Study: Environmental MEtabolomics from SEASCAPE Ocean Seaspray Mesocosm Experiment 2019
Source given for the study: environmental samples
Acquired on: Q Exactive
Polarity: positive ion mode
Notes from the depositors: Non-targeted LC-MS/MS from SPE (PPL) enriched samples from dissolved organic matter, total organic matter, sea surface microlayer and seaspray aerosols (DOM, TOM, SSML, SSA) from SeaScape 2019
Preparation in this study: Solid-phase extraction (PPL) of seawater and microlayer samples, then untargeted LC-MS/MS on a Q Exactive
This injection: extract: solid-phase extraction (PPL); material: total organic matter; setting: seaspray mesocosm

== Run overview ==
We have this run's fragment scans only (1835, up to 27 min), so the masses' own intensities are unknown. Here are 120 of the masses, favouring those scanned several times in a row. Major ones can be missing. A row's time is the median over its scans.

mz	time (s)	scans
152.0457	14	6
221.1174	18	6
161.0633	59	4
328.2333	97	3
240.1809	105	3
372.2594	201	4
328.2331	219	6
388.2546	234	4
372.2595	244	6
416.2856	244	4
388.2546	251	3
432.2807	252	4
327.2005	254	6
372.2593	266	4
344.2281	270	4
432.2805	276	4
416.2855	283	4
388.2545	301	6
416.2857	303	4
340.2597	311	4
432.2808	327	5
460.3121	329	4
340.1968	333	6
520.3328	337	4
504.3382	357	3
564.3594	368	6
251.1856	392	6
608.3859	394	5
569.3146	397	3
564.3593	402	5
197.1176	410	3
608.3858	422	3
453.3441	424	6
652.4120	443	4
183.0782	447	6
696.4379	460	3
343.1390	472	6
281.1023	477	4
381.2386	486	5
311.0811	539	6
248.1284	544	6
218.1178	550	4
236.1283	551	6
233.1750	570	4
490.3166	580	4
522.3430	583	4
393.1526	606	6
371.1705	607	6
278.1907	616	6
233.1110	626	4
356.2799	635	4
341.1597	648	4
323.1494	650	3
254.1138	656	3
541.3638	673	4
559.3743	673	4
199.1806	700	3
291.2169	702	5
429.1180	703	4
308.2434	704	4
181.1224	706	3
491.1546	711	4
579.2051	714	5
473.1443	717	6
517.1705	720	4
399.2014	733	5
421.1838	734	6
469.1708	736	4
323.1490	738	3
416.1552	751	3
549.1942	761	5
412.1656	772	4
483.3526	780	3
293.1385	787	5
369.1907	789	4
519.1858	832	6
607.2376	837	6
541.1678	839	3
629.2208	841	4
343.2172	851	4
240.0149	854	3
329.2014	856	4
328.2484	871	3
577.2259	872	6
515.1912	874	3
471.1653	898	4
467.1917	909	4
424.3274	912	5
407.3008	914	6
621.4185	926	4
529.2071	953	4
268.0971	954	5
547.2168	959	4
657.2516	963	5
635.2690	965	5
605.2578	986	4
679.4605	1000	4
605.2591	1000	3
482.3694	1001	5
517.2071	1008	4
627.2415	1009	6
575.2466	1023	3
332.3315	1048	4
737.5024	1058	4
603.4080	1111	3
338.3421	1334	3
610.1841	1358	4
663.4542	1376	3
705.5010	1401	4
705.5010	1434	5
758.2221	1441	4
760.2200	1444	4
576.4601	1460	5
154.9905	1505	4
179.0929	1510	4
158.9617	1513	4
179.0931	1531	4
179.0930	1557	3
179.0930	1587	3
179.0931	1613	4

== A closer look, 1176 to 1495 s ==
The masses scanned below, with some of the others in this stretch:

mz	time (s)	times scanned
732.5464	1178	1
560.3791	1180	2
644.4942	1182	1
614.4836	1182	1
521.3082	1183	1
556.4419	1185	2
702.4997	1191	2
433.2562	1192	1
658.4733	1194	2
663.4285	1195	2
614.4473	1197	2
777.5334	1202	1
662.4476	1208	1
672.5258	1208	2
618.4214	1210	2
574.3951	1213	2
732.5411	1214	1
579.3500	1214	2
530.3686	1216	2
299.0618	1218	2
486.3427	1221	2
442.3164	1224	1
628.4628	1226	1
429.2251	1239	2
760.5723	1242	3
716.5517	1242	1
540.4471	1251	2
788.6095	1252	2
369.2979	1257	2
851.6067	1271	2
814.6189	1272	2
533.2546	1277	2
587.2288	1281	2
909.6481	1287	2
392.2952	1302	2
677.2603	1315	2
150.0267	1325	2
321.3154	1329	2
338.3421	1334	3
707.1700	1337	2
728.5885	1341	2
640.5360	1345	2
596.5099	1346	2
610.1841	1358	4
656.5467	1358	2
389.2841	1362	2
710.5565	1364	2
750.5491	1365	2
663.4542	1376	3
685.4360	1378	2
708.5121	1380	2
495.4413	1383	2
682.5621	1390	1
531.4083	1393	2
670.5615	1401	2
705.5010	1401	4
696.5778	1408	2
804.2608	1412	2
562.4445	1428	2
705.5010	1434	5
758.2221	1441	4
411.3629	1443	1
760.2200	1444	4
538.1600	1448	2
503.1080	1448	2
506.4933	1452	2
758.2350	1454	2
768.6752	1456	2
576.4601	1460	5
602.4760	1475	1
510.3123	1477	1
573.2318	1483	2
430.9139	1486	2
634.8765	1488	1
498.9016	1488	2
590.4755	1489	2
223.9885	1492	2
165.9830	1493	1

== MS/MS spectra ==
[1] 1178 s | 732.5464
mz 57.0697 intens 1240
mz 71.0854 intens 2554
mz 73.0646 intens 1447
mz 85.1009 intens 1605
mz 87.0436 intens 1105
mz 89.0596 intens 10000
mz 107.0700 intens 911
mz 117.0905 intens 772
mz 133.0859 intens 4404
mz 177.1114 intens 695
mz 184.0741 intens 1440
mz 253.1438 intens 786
Ion C36H78NO13+, likely [M+NH4]+ of C36H74O13; structure open. Likely class: Organooxygen compounds.
Peak formulas, by exact mass: 57.0697: C4H9+; 71.0854: C5H11+; 73.0646: C4H9O+; 85.1009: C6H13+; 87.0436: C4H7O2+; 89.0596: C4H9O2+; 107.0700: C4H11O3+; 117.0905: C6H13O2+; 133.0859: C6H13O3+; 177.1114: C8H17O4+; 253.1438: C14H21O4+
Ranked candidates for C36H74O13 [M+NH4]+: 0.46 CCCCCCCCCCCCOCCOCCOCCOCCOCCOCCOCCOCCOCCOCCOCCOCCO; 0.54 none of these

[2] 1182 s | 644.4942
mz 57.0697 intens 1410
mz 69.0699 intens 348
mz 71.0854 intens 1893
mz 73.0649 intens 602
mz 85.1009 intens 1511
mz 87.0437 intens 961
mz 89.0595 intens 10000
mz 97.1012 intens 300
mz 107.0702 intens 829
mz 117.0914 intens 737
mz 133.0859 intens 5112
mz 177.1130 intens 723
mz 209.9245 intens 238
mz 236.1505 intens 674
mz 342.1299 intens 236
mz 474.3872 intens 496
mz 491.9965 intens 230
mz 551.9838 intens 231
[M+NH4]+ of C32H66O11; a weak lead is CCCCCCCCCCCCOCCOCCOCCOCCOCCOCCOCCOCCOCCOCCO or something close to it. Likely class: Organooxygen compounds.
Peak formulas, by exact mass: 57.0697: C4H9+; 71.0854: C5H11+; 73.0649: C4H9O+; 85.1009: C6H13+; 87.0437: C4H7O2+; 89.0595: C4H9O2+; 107.0702: C4H11O3+; 117.0914: C6H13O2+; 133.0859: C6H13O3+; 177.1130: C8H17O4+
Ranked candidates for C32H66O11 [M+NH4]+: 0.49 CCCCCCCCCCCCOCCOCCOCCOCCOCCOCCOCCOCCOCCOCCO; 0.51 none of these

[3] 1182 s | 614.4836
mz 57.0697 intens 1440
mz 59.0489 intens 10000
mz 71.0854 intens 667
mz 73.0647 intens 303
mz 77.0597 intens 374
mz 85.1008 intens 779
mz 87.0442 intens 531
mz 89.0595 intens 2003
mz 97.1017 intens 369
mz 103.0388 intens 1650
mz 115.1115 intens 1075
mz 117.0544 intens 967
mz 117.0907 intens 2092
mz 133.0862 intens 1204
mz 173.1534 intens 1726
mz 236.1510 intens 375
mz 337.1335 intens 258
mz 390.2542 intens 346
[M+NH4]+ of C31H64O10; a weak lead is CCCCCCCCCCCCCOCCOCCOCCOCCOCCOCCOCCOCCOCCO or something close to it. Likely class: Organooxygen compounds.
Peak formulas, by exact mass: 57.0697: C4H9+; 59.0489: C3H7O+; 71.0854: C5H11+; 85.1008: C6H13+; 87.0442: C4H7O2+; 89.0595: C4H9O2+; 103.0388: C4H7O3+; 115.1115: C7H15O+; 117.0544: C5H9O3+; 117.0907: C6H13O2+; 133.0862: C6H13O3+; 173.1534: C10H21O2+
Ranked candidates for C31H64O10 [M+NH4]+: 0.09 CCCCCCCCCCCCCOCCOCCOCCOCCOCCOCCOCCOCCOCCO; 0.07 CCCCCCCCCCOCC(C)OCC(C)OCC(C)OCCOCCOCCOCCOCCOCCO; 0.05 CCCCCCCOCC(C)OCC(C)OCC(C)OCC(C)OCC(C)OCC(C)OCCOCCOCCO (in silico); 0.79 none of these

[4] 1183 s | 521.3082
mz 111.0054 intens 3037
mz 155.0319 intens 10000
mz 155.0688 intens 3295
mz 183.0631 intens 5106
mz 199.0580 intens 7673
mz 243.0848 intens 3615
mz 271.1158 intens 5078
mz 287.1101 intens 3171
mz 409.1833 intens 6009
Best ion formula, uncertain: C27H46NaO8+. A better scan would help confirm this.
Peak formulas, by exact mass: 111.0054: C3H4NaO3+; 155.0319: C5H8NaO4+; 155.0688: C6H12NaO3+; 183.0631: C7H12NaO4+; 199.0580: C7H12NaO5+; 243.0848: C9H16NaO6+; 271.1158: C11H20NaO6+; 287.1101: C11H20NaO7+; 409.1833: C19H30NaO8+

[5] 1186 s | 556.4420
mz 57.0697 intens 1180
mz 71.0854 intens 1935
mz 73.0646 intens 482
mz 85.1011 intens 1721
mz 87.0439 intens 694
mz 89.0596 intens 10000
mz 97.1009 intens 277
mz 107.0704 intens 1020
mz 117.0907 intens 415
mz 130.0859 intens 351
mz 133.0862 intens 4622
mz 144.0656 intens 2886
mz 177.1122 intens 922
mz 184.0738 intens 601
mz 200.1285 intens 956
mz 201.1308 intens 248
The ion is C28H62NO9+. Likely class: Organooxygen compounds.
Peak formulas, by exact mass: 57.0697: C4H9+; 71.0854: C5H11+; 73.0646: C4H9O+; 85.1011: C6H13+; 87.0439: C4H7O2+; 89.0596: C4H9O2+; 107.0704: C4H11O3+; 117.0907: C6H13O2+; 133.0862: C6H13O3+; 177.1122: C8H17O4+; 200.1285: C10H18NO3+

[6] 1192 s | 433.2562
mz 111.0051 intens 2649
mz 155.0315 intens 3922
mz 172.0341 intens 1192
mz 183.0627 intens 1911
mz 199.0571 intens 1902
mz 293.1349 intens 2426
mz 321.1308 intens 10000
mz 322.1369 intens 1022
Ranked ion formulas (unconfirmed): C23H38NaO6+ 0.20.

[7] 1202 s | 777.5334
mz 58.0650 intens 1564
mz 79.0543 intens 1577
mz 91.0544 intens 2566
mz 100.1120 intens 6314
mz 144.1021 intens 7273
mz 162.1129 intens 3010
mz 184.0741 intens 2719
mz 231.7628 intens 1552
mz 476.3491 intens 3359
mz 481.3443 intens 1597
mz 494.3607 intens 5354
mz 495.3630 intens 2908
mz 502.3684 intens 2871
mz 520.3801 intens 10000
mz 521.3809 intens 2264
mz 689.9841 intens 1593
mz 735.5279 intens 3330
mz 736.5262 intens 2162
Best ion formula, uncertain: C39H78NaO13+. Another ion of the same compound would help confirm this.

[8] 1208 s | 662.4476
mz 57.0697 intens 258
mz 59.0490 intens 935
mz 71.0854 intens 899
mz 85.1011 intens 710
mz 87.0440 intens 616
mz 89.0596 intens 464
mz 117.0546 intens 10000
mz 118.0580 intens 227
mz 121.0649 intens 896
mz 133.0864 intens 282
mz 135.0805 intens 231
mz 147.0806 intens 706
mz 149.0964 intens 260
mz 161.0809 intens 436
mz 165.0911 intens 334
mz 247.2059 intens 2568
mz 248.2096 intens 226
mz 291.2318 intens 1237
[M+NH4]+ of C34H60O11; a weak lead is CCCCCCCCCc1ccc(OCCOCCOCCOCCOCCOCCOCCOCCOCC(=O)OC)cc1 or something close to it.
Peak formulas, by exact mass: 59.0490: C3H7O+; 71.0854: C5H11+; 85.1011: C6H13+; 87.0440: C4H7O2+; 89.0596: C4H9O2+; 117.0546: C5H9O3+; 121.0649: C8H9O+; 147.0806: C10H11O+; 161.0809: C7H13O4+; 247.2059: C17H27O+; 291.2318: C19H31O2+
Ranked candidates for C34H60O11 [M+NH4]+: 0.40 CCCCCCCCCc1ccc(OCCOCCOCCOCCOCCOCCOCCOCCOCC(=O)OC)cc1; 0.05 CCCCCCCCCc1ccc(OCCOCCOCCOCCOCCOCCOCCOCCOCCC(=O)O)cc1; 0.03 CCC(C)(C)CC(C)(C)c1ccc(OCCOCCOCCOCCOCCOCCOCCOCCOCC(=O)OC)cc1 (in silico); 0.52 none of these

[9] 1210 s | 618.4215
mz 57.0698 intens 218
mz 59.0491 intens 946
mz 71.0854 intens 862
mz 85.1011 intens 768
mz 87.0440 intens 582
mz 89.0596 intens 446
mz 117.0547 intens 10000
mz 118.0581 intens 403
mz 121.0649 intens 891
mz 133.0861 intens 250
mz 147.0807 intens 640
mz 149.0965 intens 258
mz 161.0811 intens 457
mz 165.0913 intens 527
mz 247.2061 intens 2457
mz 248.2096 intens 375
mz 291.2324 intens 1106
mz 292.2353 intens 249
[M+NH4]+ of C32H56O10; a weak lead is CCCCCCCCCc1ccc(OCCOCCOCCOCCOCCOCCOCCOCC(=O)OC)cc1 or something close to it. Likely class: Phenol ethers.
Peak formulas, by exact mass: 59.0491: C3H7O+; 71.0854: C5H11+; 85.1011: C6H13+; 87.0440: C4H7O2+; 89.0596: C4H9O2+; 117.0547: C5H9O3+; 121.0649: C8H9O+; 147.0807: C10H11O+; 161.0811: C7H13O4+; 165.0913: C10H13O2+; 247.2061: C17H27O+; 291.2324: C19H31O2+
Ranked candidates for C32H56O10 [M+NH4]+: 0.35 CCCCCCCCCc1ccc(OCCOCCOCCOCCOCCOCCOCCOCC(=O)OC)cc1; 0.07 CCCCCCCCCc1ccc(OCCOCCOCCOCCOCCOCCOCCOCCC(=O)O)cc1; 0.58 none of these

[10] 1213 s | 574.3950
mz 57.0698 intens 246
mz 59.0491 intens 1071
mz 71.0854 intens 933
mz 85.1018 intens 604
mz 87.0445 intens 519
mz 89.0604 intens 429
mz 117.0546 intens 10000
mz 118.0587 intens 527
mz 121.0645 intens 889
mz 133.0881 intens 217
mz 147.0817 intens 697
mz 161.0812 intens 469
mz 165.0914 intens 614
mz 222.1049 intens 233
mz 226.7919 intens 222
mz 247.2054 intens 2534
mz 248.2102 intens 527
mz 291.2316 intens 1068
[M+NH4]+ of C30H52O9; a weak lead is CCCCCCCCCc1ccc(OCCOCCOCCOCCOCCOCCOCC(=O)OC)cc1 or something close to it. Likely class: Phenol ethers.
Peak formulas, by exact mass: 59.0491: C3H7O+; 71.0854: C5H11+; 85.1018: C6H13+; 87.0445: C4H7O2+; 89.0604: C4H9O2+; 117.0546: C5H9O3+; 121.0645: C8H9O+; 161.0812: C7H13O4+; 165.0914: C10H13O2+; 247.2054: C17H27O+; 291.2316: C19H31O2+
Ranked candidates for C30H52O9 [M+NH4]+: 0.41 CCCCCCCCCc1ccc(OCCOCCOCCOCCOCCOCCOCC(=O)OC)cc1; 0.19 CCCCCCCCCc1ccc(OCCOCCOCCOCCOCCOCCOCCC(=O)O)cc1; 0.40 none of these

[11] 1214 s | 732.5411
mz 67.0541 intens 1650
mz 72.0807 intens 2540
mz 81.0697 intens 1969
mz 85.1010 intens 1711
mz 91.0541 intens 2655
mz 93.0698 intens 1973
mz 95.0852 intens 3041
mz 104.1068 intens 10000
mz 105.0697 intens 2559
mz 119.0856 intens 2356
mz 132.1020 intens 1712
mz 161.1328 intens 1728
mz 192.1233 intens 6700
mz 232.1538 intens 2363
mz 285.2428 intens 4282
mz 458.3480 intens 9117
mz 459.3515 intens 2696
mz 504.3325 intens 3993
Ion C43H74NO8+, likely [M+H]+ of C43H73NO8; structure open.
Peak formulas, by exact mass: 67.0541: C5H7+; 72.0807: C4H10N+; 81.0697: C6H9+; 85.1010: C6H13+; 91.0541: C7H7+; 93.0698: C7H9+; 95.0852: C7H11+; 104.1068: C5H14NO+; 105.0697: C8H9+; 119.0856: C9H11+; 132.1020: C6H14NO2+; 161.1328: C12H17+; 192.1233: C8H18NO4+; 232.1538: C11H22NO4+; 285.2428: C17H33O3+; 458.3480: C25H48NO6+; 504.3325: C29H46NO6+

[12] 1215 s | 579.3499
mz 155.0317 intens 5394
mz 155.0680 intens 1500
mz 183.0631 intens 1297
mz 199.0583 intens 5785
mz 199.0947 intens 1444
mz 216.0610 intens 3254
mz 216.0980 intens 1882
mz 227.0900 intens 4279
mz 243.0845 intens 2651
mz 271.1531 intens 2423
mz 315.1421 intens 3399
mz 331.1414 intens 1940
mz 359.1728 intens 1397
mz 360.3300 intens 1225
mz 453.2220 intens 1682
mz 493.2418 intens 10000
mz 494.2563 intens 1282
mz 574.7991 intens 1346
Appears at about the same time as scan 10, and the two masses fit one molecule, C30H52O9, as [M+NH4]+ there and [M+Na]+ here. [M+Na]+ of C30H52O9; a weak lead is CCCCCCCCCc1ccc(OCCOCCOCCOCCOCCOCCOCC(=O)OC)cc1 or something close to it. Likely class: Phenol ethers. Another ion of the same compound would help confirm this.
Peak formulas, by exact mass: 155.0317: C5H8NaO4+; 155.0680: C6H12NaO3+; 183.0631: C7H12NaO4+; 199.0583: C7H12NaO5+; 199.0947: C8H16NaO4+; 243.0845: C9H16NaO6+; 271.1531: C14H23O5+; 315.1421: C13H24NaO7+; 493.2418: C24H38NaO9+ loss of C6H14

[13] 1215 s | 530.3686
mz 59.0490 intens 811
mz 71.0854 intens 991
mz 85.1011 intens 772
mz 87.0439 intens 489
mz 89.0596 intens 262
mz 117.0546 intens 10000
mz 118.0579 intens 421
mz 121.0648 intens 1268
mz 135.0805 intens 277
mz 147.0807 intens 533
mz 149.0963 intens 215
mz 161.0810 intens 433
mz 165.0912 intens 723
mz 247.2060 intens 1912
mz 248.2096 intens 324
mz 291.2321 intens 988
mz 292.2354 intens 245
[M+NH4]+ of C28H48O8; a weak lead is CCCCCCCCCc1ccc(OCCOCCOCCOCCOCCOCC(=O)OC)cc1 or something close to it.
Peak formulas, by exact mass: 59.0490: C3H7O+; 71.0854: C5H11+; 85.1011: C6H13+; 87.0439: C4H7O2+; 117.0546: C5H9O3+; 121.0648: C8H9O+; 147.0807: C10H11O+; 161.0810: C7H13O4+; 165.0912: C10H13O2+; 247.2060: C17H27O+; 291.2321: C19H31O2+
Ranked candidates for C28H48O8 [M+NH4]+: 0.27 CCCCCCCCCc1ccc(OCCOCCOCCOCCOCCOCC(=O)OC)cc1; 0.09 CCCCCCC(C)(C)c1ccc(OCCOCCOCCOCCOCCOCC(=O)OC)cc1 (in silico); 0.64 none of these

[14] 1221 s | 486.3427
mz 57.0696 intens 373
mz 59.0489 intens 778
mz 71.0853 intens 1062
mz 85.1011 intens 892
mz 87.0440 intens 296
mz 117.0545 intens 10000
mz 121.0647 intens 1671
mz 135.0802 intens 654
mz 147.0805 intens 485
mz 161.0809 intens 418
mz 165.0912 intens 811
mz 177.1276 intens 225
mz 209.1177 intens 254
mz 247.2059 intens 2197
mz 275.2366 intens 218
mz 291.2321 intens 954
[M+NH4]+ of C26H44O7; a weak lead is CCCCCCCCCc1ccc(OCCOCCOCCOCCOCC(=O)OC)cc1 or something close to it.
Peak formulas, by exact mass: 59.0489: C3H7O+; 71.0853: C5H11+; 85.1011: C6H13+; 117.0545: C5H9O3+; 121.0647: C8H9O+; 135.0802: C9H11O+; 147.0805: C10H11O+; 161.0809: C7H13O4+; 165.0912: C10H13O2+; 247.2059: C17H27O+; 291.2321: C19H31O2+
Ranked candidates for C26H44O7 [M+NH4]+: 0.27 CCCCCCCCCc1ccc(OCCOCCOCCOCCOCC(=O)OC)cc1; 0.73 none of these

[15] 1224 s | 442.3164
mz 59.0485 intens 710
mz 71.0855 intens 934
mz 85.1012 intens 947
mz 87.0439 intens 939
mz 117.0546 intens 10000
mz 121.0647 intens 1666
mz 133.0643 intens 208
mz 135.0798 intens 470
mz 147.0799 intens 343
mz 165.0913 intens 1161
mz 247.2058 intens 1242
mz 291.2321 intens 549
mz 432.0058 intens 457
[M+NH4]+ of C24H40O6; a weak lead is CCCCCCCCCc1ccc(OCCOCCOCCOCC(=O)OC)cc1 or something close to it. Likely class: Phenol ethers.
Peak formulas, by exact mass: 59.0485: C3H7O+; 71.0855: C5H11+; 85.1012: C6H13+; 87.0439: C4H7O2+; 117.0546: C5H9O3+; 121.0647: C8H9O+; 135.0798: C9H11O+; 165.0913: C10H13O2+; 247.2058: C17H27O+; 291.2321: C19H31O2+
Ranked candidates for C24H40O6 [M+NH4]+: 0.43 CCCCCCCCCc1ccc(OCCOCCOCCOCC(=O)OC)cc1; 0.04 CCCCCCC(C)(C)c1ccc(OCCOCCOCCOCC(=O)OC)cc1 (in silico); 0.53 none of these

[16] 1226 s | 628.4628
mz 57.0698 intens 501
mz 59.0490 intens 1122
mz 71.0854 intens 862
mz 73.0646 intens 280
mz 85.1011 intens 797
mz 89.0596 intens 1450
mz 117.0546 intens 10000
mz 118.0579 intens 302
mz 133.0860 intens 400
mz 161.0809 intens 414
[M+NH4]+ of C31H62O11; a weak lead is CCCCCCCCCCCCOCCOCCOCCOCCOCCOCCOCCOCCOCC(=O)OC or something close to it. Likely class: Carboxylic acids and derivatives.
Peak formulas, by exact mass: 57.0698: C4H9+; 59.0490: C3H7O+; 71.0854: C5H11+; 85.1011: C6H13+; 89.0596: C4H9O2+; 117.0546: C5H9O3+; 133.0860: C6H13O3+; 161.0809: C7H13O4+

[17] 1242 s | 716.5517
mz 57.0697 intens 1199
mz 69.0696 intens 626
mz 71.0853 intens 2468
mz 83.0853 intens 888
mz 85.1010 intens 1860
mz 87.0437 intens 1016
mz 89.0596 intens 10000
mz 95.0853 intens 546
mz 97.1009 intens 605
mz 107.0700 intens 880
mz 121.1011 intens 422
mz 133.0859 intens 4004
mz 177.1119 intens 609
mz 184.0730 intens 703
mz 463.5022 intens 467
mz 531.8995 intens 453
[M+NH4]+ of C36H74O12; a weak lead is CCCCCCCCCCCCCCOCCOCCOCCOCCOCCOCCOCCOCCOCCOCCOCCO or something close to it. Likely class: Organooxygen compounds.
Peak formulas, by exact mass: 57.0697: C4H9+; 69.0696: C5H9+; 71.0853: C5H11+; 83.0853: C6H11+; 85.1010: C6H13+; 87.0437: C4H7O2+; 89.0596: C4H9O2+; 95.0853: C7H11+; 97.1009: C7H13+; 107.0700: C4H11O3+; 121.1011: C9H13+; 133.0859: C6H13O3+; 177.1119: C8H17O4+

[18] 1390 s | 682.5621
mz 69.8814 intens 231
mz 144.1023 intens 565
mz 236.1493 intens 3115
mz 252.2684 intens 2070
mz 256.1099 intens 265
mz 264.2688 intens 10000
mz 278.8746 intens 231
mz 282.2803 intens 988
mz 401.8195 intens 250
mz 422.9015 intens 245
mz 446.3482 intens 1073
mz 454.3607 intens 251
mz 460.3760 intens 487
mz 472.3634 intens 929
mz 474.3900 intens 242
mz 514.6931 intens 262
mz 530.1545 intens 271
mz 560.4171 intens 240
Lipid: DGTS 30:1 (C40H75NO7, [M+H]+).
Peak formulas, by exact mass: 144.1023: C7H14NO2+; 236.1493: C10H22NO5+; 252.2684: C17H34N+; 264.2688: C18H34N+; 446.3482: C24H48NO6+; 472.3634: C26H50NO6+

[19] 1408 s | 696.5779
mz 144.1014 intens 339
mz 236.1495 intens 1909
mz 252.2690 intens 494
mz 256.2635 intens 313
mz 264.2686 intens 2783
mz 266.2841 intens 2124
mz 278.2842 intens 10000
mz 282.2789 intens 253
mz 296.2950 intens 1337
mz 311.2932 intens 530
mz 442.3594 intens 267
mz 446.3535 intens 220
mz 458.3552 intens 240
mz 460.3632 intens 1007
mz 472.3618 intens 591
DGTS 31:1, C41H77NO7, [M+H]+; DGTS or DGTA betaine lipid by its class-specific fragments. Only the total of carbons and double bonds is known.
Peak formulas, by exact mass: 236.1495: C10H22NO5+; 252.2690: C17H34N+; 264.2686: C18H34N+; 266.2841: C18H36N+; 278.2842: C19H36N+; 296.2950: C19H38NO+; 460.3632: C25H50NO6+

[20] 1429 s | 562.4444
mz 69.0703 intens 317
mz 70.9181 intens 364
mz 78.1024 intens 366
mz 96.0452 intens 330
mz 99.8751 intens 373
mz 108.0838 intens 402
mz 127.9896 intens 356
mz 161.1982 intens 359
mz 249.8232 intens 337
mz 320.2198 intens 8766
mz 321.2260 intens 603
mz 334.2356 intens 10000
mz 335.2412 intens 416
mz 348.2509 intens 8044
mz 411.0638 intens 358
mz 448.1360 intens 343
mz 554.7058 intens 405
Ion C32H61NNaO5+, likely [M+Na]+ of C32H61NO5; structure open. Likely class: Carboxylic acids and derivatives.
Peak formulas, by exact mass: 320.2198: C17H31NNaO3+; 334.2356: C18H33NNaO3+; 348.2509: C19H35NNaO3+
Ranked candidates for C32H61NO5 [M+Na]+: 0.14 2-(8-tetradecanoyloxyhexadecanoylamino)acetic acid, CCCCCCCCCCCCCC(=O)OC(CCCCCCCC)CCCCCCC(=O)NCC(=O)O; 0.07 CC(C)CCCCCCCCCCC(=O)OC(CCCCCCCCCCC(C)C)CC(=O)NCC(=O)O; 0.06 CCCCCCCCCCCCCC(=O)OC(CCCCCCCCCCCCC)CC(=O)NCC(=O)O (in silico); 0.73 none of these

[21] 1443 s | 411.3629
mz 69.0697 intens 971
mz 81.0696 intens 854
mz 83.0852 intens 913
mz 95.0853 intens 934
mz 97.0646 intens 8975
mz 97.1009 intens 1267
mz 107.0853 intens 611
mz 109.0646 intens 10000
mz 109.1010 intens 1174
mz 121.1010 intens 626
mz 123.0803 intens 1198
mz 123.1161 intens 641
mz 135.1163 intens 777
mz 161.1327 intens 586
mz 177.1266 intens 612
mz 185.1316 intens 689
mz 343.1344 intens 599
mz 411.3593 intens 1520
Ion C29H47O+, likely [M+H]+ of C29H46O; structure open. Likely class: Steroids and steroid derivatives.
Peak formulas, by exact mass: 69.0697: C5H9+; 81.0696: C6H9+; 83.0852: C6H11+; 95.0853: C7H11+; 97.0646: C6H9O+; 97.1009: C7H13+; 107.0853: C8H11+; 109.0646: C7H9O+; 109.1010: C8H13+; 121.1010: C9H13+; 123.0803: C8H11O+; 123.1161: C9H15+; 135.1163: C10H15+; 161.1327: C12H17+; 177.1266: C12H17O+; 185.1316: C14H17+; 411.3593: precursor
Ranked candidates for C29H46O [M+H]+: 0.21 Stigmasta-4,22-dien-3-one, CCC(C=CC(C)C1CCC2C3CCC4=CC(=O)CCC4(C)C3CCC12C)C(C)C; 0.03 C=C(CCC(C)C1CCC2C3CCC4=CC(=O)CCC4(C)C3CCC12C)C(C)CC; 0.76 none of these

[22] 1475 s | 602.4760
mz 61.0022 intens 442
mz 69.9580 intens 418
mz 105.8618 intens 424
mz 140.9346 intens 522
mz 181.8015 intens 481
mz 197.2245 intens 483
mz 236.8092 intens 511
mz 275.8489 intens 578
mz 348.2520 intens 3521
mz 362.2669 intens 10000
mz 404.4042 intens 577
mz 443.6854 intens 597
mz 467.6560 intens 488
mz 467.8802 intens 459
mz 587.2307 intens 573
Best ion formula, uncertain: C35H65NNaO5+. A better scan would help confirm this.
Peak formulas, by exact mass: 362.2669: C20H37NNaO3+

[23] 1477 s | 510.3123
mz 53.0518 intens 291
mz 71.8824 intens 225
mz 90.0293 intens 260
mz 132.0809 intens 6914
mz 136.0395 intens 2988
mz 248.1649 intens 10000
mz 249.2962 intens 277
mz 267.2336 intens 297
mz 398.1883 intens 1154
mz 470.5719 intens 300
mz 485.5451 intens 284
[M+H]+ of C33H39N3O2, probably Cyasorb, CCCCCCCCOc1ccc(-c2nc(-c3ccc(C)cc3C)nc(-c3ccc(C)cc3C)n2)c(O)c1. Likely class: Phenol ethers.
Peak formulas, by exact mass: 132.0809: C9H10N+; 136.0395: C7H6NO2+; 248.1649: C15H22NO2+
Ranked candidates for C33H39N3O2 [M+H]+: 0.82 Cyasorb, CCCCCCCCOc1ccc(-c2nc(-c3ccc(C)cc3C)nc(-c3ccc(C)cc3C)n2)c(O)c1; 0.03 CCCCC(CC)COc1ccc(-c2nc(-c3ccc(C)cc3C)nc(-c3ccc(C)cc3C)n2)c(O)c1; 0.15 none of these

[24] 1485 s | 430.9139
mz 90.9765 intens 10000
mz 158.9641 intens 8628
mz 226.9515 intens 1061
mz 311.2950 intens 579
Likely salt cluster ion.

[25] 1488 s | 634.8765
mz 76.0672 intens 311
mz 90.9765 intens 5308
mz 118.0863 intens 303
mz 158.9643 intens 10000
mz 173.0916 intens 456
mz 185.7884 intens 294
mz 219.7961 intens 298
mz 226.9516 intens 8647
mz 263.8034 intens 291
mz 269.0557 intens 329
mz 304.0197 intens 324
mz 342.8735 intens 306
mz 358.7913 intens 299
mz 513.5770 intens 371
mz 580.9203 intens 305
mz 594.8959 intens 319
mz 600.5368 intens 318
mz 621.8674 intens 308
Likely salt cluster ion.

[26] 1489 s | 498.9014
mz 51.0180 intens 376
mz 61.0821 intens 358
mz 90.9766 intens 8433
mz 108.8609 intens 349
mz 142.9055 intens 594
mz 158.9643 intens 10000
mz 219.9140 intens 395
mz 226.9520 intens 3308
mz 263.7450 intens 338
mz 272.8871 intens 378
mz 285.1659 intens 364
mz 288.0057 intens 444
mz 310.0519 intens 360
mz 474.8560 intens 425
Likely salt cluster ion.

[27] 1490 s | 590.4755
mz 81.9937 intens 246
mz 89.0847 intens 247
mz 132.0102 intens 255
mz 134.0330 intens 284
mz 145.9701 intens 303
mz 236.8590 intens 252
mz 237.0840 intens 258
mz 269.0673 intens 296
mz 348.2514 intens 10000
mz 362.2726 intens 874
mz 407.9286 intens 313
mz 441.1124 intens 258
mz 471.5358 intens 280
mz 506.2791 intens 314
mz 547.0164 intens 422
Ion C34H65NNaO5+, likely [M+Na]+ of C34H65NO5; structure open. Likely class: Carboxylic acids and derivatives. A better scan would help confirm this.
Peak formulas, by exact mass: 348.2514: C19H35NNaO3+

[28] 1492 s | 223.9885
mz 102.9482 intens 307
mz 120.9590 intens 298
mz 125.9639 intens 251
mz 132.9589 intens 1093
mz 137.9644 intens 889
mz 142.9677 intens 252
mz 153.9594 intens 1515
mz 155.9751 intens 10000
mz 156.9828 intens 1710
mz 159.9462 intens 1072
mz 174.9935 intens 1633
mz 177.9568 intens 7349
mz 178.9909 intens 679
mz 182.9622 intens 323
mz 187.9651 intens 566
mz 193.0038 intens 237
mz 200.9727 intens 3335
Likely inorganic or metal-containing ion.

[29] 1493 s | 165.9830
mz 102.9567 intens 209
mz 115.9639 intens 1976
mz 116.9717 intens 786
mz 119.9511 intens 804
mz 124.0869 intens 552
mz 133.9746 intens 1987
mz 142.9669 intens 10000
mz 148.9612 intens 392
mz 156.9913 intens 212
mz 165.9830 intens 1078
Likely inorganic or metal-containing ion.

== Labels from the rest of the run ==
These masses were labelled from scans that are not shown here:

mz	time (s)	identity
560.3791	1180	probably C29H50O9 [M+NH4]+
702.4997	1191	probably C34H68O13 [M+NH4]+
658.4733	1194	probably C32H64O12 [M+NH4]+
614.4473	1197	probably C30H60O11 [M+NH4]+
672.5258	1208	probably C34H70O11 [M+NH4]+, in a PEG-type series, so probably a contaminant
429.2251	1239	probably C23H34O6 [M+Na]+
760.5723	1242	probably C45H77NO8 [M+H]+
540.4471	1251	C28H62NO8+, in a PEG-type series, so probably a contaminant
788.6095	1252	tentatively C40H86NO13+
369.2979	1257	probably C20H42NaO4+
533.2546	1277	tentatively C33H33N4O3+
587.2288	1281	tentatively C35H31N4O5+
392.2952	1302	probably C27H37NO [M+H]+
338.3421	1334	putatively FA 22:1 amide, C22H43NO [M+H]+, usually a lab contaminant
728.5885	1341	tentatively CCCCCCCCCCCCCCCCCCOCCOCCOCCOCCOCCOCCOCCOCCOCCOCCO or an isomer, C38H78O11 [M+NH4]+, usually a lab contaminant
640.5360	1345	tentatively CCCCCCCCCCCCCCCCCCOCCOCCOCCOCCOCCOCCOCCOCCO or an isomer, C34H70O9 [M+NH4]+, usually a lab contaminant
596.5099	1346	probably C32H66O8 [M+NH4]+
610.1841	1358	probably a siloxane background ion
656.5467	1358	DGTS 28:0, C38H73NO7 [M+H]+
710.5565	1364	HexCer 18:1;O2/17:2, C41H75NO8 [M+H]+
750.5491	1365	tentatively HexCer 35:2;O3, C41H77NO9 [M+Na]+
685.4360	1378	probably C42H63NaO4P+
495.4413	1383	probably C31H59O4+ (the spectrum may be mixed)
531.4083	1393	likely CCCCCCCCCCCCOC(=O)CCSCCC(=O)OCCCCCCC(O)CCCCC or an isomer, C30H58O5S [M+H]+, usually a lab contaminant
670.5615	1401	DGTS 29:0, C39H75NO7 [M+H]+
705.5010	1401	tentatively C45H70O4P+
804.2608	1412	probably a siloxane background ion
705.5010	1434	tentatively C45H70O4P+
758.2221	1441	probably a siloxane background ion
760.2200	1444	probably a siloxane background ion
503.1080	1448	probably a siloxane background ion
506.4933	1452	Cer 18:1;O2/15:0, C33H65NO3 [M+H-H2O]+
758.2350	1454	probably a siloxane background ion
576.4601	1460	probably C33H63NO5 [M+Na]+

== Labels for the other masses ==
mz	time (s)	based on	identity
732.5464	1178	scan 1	probably C36H74O13 [M+NH4]+
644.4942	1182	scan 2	tentatively CCCCCCCCCCCCOCCOCCOCCOCCOCCOCCOCCOCCOCCOCCO or an isomer, C32H66O11 [M+NH4]+, usually a lab contaminant
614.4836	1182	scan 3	tentatively CCCCCCCCCCCCCOCCOCCOCCOCCOCCOCCOCCOCCOCCO or an isomer, C31H64O10 [M+NH4]+, usually a lab contaminant
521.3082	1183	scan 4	tentatively C27H46NaO8+
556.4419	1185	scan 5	C28H62NO9+
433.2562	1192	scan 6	unassigned
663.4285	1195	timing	probably [M+Na]+ of the molecule that gives 658.4733 (C32H64O12)
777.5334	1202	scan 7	tentatively C39H78NaO13+
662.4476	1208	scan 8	tentatively CCCCCCCCCc1ccc(OCCOCCOCCOCCOCCOCCOCCOCCOCC(=O)OC)cc1 or an isomer, C34H60O11 [M+NH4]+, usually a lab contaminant
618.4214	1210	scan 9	tentatively CCCCCCCCCc1ccc(OCCOCCOCCOCCOCCOCCOCCOCC(=O)OC)cc1 or an isomer, C32H56O10 [M+NH4]+, usually a lab contaminant
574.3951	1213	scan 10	tentatively CCCCCCCCCc1ccc(OCCOCCOCCOCCOCCOCCOCC(=O)OC)cc1 or an isomer, C30H52O9 [M+NH4]+, usually a lab contaminant
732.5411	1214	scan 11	probably C43H73NO8 [M+H]+
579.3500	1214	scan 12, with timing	probably [M+Na]+ of the molecule that gives 574.3951 (C30H52O9), usually a lab contaminant
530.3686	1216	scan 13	tentatively CCCCCCCCCc1ccc(OCCOCCOCCOCCOCCOCC(=O)OC)cc1 or an isomer, C28H48O8 [M+NH4]+, usually a lab contaminant
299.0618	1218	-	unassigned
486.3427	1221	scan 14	tentatively CCCCCCCCCc1ccc(OCCOCCOCCOCCOCC(=O)OC)cc1 or an isomer, C26H44O7 [M+NH4]+, usually a lab contaminant
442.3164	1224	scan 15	tentatively CCCCCCCCCc1ccc(OCCOCCOCCOCC(=O)OC)cc1 or an isomer, C24H40O6 [M+NH4]+, usually a lab contaminant
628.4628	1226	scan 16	tentatively CCCCCCCCCCCCOCCOCCOCCOCCOCCOCCOCCOCCOCC(=O)OC or an isomer, C31H62O11 [M+NH4]+, usually a lab contaminant
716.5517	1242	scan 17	tentatively CCCCCCCCCCCCCCOCCOCCOCCOCCOCCOCCOCCOCCOCCOCCOCCO or an isomer, C36H74O12 [M+NH4]+, usually a lab contaminant
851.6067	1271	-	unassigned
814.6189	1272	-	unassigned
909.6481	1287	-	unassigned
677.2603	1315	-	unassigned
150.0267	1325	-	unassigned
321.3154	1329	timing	probably [M+H-NH3]+ of the molecule that gives 338.3421 (putatively FA 22:1 amide), usually a lab contaminant
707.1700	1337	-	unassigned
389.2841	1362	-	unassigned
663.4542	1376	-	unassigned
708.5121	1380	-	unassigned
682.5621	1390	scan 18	DGTS 30:1, C40H75NO7 [M+H]+
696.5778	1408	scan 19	DGTS 31:1, C41H77NO7 [M+H]+
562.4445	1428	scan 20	probably C32H61NO5 [M+Na]+
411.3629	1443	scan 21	probably C29H46O [M+H]+
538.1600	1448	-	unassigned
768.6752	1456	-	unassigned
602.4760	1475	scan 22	tentatively C35H65NNaO5+
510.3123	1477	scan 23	likely Cyasorb, C33H39N3O2 [M+H]+, usually a lab contaminant
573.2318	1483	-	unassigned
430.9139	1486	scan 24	probably a salt cluster ion
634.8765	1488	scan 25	probably a salt cluster ion
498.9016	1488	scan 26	probably a salt cluster ion
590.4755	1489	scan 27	probably C34H65NO5 [M+Na]+
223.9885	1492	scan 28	probably an inorganic or metal-containing ion
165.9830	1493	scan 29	probably an inorganic or metal-containing ion

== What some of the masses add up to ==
- At 1194 s, 2 masses probably come from one molecule, C32H64O12: 658.4733 [M+NH4]+ and 663.4285 [M+Na]+.
- At 1213 s, 2 masses probably come from one molecule, tentatively CCCCCCCCCc1ccc(OCCOCCOCCOCCOCCOCCOCC(=O)OC)cc1 or an isomer (C30H52O9), usually a lab contaminant: 574.3951 [M+NH4]+ and 579.3500 [M+Na]+.
- At 1334 s, 2 masses probably come from one molecule, putatively FA 22:1 amide (C22H43NO), usually a lab contaminant: 338.3421 [M+H]+ and 321.3154 [M+H-NH3]+.